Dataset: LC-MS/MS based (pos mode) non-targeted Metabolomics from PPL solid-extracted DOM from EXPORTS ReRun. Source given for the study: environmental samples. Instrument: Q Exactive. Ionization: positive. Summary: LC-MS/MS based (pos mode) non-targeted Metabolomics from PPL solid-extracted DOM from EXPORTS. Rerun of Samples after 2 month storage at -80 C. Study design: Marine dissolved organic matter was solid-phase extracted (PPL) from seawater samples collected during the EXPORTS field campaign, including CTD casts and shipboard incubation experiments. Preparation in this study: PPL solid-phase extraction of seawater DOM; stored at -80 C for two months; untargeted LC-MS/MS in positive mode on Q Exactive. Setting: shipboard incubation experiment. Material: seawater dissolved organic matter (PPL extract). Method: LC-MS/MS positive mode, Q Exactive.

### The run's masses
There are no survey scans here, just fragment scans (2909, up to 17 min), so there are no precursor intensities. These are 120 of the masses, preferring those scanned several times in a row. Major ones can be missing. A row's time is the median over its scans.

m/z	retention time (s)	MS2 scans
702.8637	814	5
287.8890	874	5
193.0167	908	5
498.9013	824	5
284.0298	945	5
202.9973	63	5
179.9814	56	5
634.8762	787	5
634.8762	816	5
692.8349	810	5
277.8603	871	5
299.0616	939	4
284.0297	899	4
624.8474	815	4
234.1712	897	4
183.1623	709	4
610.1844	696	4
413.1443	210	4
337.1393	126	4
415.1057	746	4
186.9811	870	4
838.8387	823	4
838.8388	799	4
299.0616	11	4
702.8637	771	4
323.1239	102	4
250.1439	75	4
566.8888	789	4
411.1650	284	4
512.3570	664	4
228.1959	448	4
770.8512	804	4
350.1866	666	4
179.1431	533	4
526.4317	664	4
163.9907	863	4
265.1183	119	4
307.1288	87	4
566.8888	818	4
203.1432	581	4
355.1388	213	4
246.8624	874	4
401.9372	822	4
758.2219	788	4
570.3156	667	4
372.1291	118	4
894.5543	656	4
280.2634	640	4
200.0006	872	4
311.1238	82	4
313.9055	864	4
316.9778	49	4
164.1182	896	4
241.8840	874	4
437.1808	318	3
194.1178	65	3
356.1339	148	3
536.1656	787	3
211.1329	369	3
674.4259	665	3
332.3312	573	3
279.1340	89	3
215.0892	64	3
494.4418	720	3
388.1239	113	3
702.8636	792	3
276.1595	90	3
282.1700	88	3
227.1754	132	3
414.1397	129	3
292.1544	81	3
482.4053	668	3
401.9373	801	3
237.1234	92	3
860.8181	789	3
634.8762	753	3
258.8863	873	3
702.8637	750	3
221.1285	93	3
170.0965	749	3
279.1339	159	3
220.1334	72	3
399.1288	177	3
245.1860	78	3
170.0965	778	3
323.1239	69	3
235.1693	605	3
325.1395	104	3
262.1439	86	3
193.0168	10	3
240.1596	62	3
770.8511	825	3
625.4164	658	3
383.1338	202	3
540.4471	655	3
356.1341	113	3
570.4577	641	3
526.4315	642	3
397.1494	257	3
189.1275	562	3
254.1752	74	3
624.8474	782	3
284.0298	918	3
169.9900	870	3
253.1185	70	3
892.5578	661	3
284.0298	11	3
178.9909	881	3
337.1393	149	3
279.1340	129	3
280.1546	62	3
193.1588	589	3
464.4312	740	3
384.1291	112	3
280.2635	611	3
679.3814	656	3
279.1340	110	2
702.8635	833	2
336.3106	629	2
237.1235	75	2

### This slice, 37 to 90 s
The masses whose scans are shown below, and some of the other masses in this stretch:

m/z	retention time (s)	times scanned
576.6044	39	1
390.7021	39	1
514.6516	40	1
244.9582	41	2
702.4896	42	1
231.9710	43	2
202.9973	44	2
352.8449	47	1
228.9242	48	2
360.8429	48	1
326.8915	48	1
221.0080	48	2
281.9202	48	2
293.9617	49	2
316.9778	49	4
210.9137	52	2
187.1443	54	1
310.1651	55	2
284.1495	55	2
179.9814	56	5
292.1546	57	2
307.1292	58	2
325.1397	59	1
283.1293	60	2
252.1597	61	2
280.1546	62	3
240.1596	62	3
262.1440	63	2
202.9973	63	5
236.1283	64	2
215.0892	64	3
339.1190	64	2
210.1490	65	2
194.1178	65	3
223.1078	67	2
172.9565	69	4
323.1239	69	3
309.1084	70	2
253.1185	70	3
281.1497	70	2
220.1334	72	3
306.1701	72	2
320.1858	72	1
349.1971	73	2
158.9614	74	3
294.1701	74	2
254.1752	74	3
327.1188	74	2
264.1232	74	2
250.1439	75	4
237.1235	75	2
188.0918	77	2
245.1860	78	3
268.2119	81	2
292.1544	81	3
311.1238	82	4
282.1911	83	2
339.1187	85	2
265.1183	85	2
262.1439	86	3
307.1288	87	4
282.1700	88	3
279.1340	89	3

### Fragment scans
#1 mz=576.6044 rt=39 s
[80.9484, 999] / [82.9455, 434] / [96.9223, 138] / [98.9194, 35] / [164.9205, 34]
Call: Reads as inorganic or metal-containing ion.

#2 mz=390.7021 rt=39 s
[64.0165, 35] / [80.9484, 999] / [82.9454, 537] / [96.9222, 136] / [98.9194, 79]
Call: Reads as inorganic or metal-containing ion.

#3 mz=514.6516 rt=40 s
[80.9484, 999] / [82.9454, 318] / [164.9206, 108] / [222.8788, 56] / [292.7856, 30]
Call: Reads as inorganic or metal-containing ion.

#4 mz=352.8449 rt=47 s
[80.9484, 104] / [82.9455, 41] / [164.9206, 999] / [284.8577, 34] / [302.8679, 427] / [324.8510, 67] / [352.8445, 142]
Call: Reads as inorganic or metal-containing ion.

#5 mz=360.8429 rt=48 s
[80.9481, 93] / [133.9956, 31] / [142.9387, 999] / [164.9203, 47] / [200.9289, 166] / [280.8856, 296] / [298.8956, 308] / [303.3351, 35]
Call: Reads as inorganic or metal-containing ion.

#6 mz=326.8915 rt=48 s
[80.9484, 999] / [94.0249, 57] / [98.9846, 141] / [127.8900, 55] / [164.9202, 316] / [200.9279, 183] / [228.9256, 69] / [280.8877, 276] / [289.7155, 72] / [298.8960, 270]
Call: Reads as inorganic or metal-containing ion.

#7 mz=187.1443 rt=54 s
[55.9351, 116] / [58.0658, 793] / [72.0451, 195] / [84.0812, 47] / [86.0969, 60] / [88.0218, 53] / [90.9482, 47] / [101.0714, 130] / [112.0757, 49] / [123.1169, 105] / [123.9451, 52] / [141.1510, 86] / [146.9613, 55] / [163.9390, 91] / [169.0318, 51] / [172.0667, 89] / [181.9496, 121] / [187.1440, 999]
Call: Ion formula probably C9H19N2O2+.
Peak assignments:
- 58.0658: C3H8N+
- 72.0451: C3H6NO+
- 84.0812: C5H10N+
- 86.0969: C5H12N+
- 101.0714: C4H9N2O+ (C5H10O lost)
- 112.0757: C6H10NO+ (C3H9NO lost)
- 187.1440: precursor
Structure candidates for C9H18N2O2 [M+H]+, most likely first:
- 0.34 2,2,6,6-tetramethyl-4-nitropiperidine, CC1(C)CC([N+](=O)[O-])CC(C)(C)N1
- 0.66 something else

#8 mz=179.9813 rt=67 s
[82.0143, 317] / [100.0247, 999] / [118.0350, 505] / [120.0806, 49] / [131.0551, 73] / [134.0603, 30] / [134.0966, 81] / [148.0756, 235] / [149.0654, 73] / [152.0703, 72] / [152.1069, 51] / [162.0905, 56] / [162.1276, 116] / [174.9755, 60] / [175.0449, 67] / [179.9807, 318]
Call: Neutral losses: SO3 to 100.0247. No formula scored well. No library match.

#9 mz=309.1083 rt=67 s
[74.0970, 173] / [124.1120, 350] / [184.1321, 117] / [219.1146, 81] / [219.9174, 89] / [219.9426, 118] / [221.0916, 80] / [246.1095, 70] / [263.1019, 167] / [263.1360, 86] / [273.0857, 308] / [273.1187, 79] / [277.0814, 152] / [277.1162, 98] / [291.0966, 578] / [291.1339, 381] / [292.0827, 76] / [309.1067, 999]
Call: Neutral losses: NH3 to 292.0827. Low-mass fragments fit 124.1120 C8H14N+, 74.0970 C4H12N+. No formula scored well. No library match.

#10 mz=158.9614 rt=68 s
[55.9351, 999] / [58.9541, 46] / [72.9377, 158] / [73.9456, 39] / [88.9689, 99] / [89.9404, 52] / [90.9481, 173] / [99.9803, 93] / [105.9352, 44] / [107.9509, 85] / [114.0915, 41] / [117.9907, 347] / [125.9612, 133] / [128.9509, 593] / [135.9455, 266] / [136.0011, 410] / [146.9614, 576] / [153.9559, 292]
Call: Reads as salt cluster ion.

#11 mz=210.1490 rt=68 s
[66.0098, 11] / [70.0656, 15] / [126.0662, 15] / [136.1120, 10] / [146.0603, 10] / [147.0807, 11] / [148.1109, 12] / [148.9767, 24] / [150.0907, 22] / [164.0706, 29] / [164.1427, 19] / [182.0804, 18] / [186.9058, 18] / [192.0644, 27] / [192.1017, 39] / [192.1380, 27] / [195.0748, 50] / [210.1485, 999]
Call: Ion formula probably C12H20NO2+.

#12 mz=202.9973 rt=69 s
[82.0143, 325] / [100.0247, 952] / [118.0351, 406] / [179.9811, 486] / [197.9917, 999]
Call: Likely magnesium adduct ion: MgC4H7N2O4S+.

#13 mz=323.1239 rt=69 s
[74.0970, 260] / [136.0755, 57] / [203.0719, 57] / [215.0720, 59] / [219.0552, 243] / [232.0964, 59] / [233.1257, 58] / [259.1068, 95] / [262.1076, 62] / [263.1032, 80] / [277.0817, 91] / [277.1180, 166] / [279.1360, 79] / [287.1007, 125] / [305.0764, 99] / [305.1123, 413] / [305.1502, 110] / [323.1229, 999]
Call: Composition C15H19N2O6+; not identified further.

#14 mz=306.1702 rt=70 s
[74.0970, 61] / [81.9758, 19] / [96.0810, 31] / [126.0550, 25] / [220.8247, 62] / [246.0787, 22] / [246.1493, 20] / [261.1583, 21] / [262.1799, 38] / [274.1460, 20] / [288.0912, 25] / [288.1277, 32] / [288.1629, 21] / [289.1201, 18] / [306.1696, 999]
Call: Ion formula probably C17H24NO4+.

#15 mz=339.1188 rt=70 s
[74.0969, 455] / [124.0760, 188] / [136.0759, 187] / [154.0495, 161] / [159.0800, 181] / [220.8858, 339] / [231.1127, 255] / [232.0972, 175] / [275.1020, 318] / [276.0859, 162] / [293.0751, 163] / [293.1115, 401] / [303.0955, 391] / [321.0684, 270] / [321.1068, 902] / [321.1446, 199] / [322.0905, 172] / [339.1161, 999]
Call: Ion formula probably C15H19N2O7+.

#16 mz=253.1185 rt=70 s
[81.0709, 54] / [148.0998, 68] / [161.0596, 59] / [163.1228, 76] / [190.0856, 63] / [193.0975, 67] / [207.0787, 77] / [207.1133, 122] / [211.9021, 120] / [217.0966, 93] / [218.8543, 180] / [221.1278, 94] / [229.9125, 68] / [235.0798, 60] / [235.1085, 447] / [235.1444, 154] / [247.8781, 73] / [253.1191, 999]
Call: Ion formula probably C12H17N2O4+.

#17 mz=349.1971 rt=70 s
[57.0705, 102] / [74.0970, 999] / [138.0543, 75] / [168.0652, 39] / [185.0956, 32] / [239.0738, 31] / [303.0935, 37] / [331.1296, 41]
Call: Low-mass fragments fit 74.0970 C4H12N+, 57.0705 C4H9+. Tentative formulas, best first: C15H29N2O7+, score 0.39. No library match.

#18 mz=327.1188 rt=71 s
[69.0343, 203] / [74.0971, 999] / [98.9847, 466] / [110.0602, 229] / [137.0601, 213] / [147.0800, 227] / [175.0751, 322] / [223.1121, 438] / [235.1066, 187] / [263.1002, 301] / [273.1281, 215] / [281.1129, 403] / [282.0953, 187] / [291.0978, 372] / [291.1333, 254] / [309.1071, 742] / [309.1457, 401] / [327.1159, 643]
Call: C14H19N2O7+; most likely C14H18N2O7 as [M+H]+. No structure assigned. A better scan would help confirm this.
Peak assignments:
- 69.0343: C4H5O+
- 74.0971: C4H12N+
- 110.0602: C6H8NO+
- 137.0601: C8H9O2+
- 147.0800: C10H11O+
- 175.0751: C11H11O2+
- 281.1129: C13H17N2O5+ (CH2O2 lost)
- 291.0978: C14H15N2O5+ (2 H2O lost)
- 327.1159: precursor
Structure candidates for C14H18N2O7 [M+H]+, most likely first:
- 0.15 Humilixanthin, O=C(O)C1=CC(=CC=NC(CCCO)C(=O)O)CC(C(=O)O)N1
- 0.85 something else

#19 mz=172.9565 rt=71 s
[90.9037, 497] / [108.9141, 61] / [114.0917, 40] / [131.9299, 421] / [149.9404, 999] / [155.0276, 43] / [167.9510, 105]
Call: Reads as inorganic or metal-containing ion.

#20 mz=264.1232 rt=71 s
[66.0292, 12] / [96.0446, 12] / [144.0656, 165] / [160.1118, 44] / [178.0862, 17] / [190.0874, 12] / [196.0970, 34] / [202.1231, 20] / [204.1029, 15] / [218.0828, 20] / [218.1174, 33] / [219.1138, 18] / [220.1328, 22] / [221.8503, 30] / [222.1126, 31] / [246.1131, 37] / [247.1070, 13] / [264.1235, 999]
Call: C14H18NO4+; most likely C14H17NO4 as [M+H]+. No structure assigned.
Peak assignments:
- 96.0446: C5H6NO+
- 144.0656: C6H10NO3+
- 160.1118: C11H14N+
- 178.0862: C10H12NO2+ (C4H6O2 lost)
- 190.0874: C11H12NO2+ (C3H6O2 lost)
- 196.0970: C10H14NO3+ (C4H4O lost)
- 202.1231: C13H16NO+ (CH2O3 lost)
- 204.1029: C12H14NO2+ (C2H4O2 lost)
- 218.1174: C13H16NO2+ (CH2O2 lost)
- 220.1328: C13H18NO2+ (CO2 lost)
- 222.1126: C12H16NO3+ (C2H2O lost)
- 246.1131: C14H16NO3+ (H2O lost)
- 264.1235: precursor

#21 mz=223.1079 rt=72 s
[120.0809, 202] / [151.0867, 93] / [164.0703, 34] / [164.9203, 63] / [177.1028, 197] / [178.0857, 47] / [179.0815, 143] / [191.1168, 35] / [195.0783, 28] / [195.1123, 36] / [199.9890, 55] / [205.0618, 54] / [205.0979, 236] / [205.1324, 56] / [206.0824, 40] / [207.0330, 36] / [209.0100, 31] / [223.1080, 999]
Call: C11H15N2O3+; most likely C11H14N2O3 as [M+H]+. No structure assigned.
Peak assignments:
- 120.0809: C8H10N+
- 151.0867: C8H11N2O+ (C3H4O2 lost)
- 164.0703: C9H10NO2+ (C2H5NO lost)
- 177.1028: C10H13N2O+ (CH2O2 lost)
- 179.0815: C9H11N2O2+ (C2H4O lost)
- 205.0979: C11H13N2O2+ (H2O lost)
- 206.0824: C11H12NO3+ (NH3 lost)
- 223.1080: precursor

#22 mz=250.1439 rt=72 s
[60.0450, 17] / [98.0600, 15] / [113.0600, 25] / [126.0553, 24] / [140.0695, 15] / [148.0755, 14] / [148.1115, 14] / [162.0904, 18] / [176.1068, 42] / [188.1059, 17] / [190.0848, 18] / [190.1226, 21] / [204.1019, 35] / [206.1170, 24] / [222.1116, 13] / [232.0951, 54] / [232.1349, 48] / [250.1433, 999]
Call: Composition C14H20NO3+; not identified further.

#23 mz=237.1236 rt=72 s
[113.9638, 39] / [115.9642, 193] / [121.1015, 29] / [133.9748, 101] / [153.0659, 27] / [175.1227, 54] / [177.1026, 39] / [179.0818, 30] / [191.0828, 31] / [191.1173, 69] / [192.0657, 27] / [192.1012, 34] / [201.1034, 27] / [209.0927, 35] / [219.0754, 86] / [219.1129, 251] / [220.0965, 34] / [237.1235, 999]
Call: Ion formula probably C12H17N2O3+.
Peak assignments:
- 121.1015: C9H13+
- 153.0659: C7H9N2O2+ (C5H8O lost)
- 175.1227: C11H15N2+ (CH2O3 lost)
- 177.1026: C10H13N2O+ (C2H4O2 lost)
- 179.0818: C9H11N2O2+ (C3H6O lost)
- 191.0828: C10H11N2O2+ (C2H6O lost)
- 192.0657: C10H10NO3+ (C2H7N lost)
- 201.1034: C12H13N2O+ (2 H2O lost)
- 209.0927: C10H13N2O3+ (C2H4 lost)
- 219.1129: C12H15N2O2+ (H2O lost)
- 220.0965: C12H14NO3+ (NH3 lost)
- 237.1235: precursor

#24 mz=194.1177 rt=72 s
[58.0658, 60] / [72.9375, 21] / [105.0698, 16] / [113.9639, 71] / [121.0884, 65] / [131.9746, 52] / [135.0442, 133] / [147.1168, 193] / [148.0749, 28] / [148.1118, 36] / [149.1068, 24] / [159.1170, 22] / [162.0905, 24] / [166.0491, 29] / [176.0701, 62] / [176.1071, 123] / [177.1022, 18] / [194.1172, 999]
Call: Composition C11H16NO2+; not identified further.

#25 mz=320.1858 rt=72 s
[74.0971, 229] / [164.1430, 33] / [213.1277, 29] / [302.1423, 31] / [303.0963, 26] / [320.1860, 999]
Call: C18H26NO4+; most likely C18H25NO4 as [M+H]+. No structure assigned.
Peak assignments:
- 74.0971: C4H12N+
- 164.1430: C11H18N+
- 213.1277: C15H17O+
- 320.1860: precursor

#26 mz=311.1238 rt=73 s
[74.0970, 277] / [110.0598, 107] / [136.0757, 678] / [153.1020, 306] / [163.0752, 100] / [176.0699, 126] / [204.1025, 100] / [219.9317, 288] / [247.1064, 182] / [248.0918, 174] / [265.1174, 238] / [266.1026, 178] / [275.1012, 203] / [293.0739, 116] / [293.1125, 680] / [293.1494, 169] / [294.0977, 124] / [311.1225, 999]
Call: Neutral losses: NH3 to 294.0977, CH3NO to 266.1026. Low-mass fragments fit 136.0757 C8H10NO+, 74.0970 C4H12N+. No formula scored well. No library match.

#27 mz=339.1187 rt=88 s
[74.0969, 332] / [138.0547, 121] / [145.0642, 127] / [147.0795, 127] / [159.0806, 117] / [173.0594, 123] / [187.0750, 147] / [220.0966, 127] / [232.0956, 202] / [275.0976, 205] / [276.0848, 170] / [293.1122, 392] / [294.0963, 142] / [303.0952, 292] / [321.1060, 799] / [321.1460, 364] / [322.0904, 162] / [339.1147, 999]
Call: Low-mass fragments fit 159.0806 C11H11O+, 74.0969 C4H12N+. No formula scored well. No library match.

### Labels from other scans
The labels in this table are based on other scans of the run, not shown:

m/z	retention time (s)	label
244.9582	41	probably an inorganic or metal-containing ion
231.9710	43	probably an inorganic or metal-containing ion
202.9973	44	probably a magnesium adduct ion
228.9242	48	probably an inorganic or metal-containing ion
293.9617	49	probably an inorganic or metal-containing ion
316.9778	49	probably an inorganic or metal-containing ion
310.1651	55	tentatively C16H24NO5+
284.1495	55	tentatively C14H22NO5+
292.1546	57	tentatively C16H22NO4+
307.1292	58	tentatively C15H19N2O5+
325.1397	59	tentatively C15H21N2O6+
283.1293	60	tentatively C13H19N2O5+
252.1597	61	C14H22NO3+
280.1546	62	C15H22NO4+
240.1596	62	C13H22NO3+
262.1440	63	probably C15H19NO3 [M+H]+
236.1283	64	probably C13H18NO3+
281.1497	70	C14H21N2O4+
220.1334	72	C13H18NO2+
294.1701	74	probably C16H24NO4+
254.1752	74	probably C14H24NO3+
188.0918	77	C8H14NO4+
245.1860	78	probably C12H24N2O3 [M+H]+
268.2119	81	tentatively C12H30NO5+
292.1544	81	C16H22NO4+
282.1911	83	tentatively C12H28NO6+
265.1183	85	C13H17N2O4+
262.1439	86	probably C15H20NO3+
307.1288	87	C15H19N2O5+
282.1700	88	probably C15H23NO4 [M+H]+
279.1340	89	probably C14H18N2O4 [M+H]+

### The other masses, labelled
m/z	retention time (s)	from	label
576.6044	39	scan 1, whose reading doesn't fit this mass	unassigned
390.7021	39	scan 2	probably an inorganic or metal-containing ion
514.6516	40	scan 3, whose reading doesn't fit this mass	unassigned
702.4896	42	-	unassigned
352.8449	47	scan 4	probably an inorganic or metal-containing ion
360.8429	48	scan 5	probably an inorganic or metal-containing ion
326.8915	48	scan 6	probably an inorganic or metal-containing ion
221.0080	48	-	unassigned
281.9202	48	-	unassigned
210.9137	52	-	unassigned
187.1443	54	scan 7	tentatively C9H19N2O2+
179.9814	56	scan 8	unassigned
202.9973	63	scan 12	probably a magnesium adduct ion
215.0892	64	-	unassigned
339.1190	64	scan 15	tentatively C15H19N2O7+
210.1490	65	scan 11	tentatively C12H20NO2+
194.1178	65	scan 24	probably C11H16NO2+
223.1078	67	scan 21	probably C11H14N2O3 [M+H]+
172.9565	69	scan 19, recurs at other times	probably an inorganic or metal-containing ion (perhaps background, or a peak's tail)
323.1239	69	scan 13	probably C15H19N2O6+
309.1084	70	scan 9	unassigned
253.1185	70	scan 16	tentatively C12H17N2O4+
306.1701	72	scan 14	tentatively C17H24NO4+
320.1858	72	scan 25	probably C18H25NO4 [M+H]+
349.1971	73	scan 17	unassigned
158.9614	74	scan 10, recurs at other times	probably a salt cluster ion (perhaps background, or a peak's tail)
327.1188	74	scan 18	probably C14H18N2O7 [M+H]+
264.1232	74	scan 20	probably C14H17NO4 [M+H]+
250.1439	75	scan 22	probably C14H20NO3+
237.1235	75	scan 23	tentatively C12H17N2O3+
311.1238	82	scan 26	unassigned
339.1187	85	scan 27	unassigned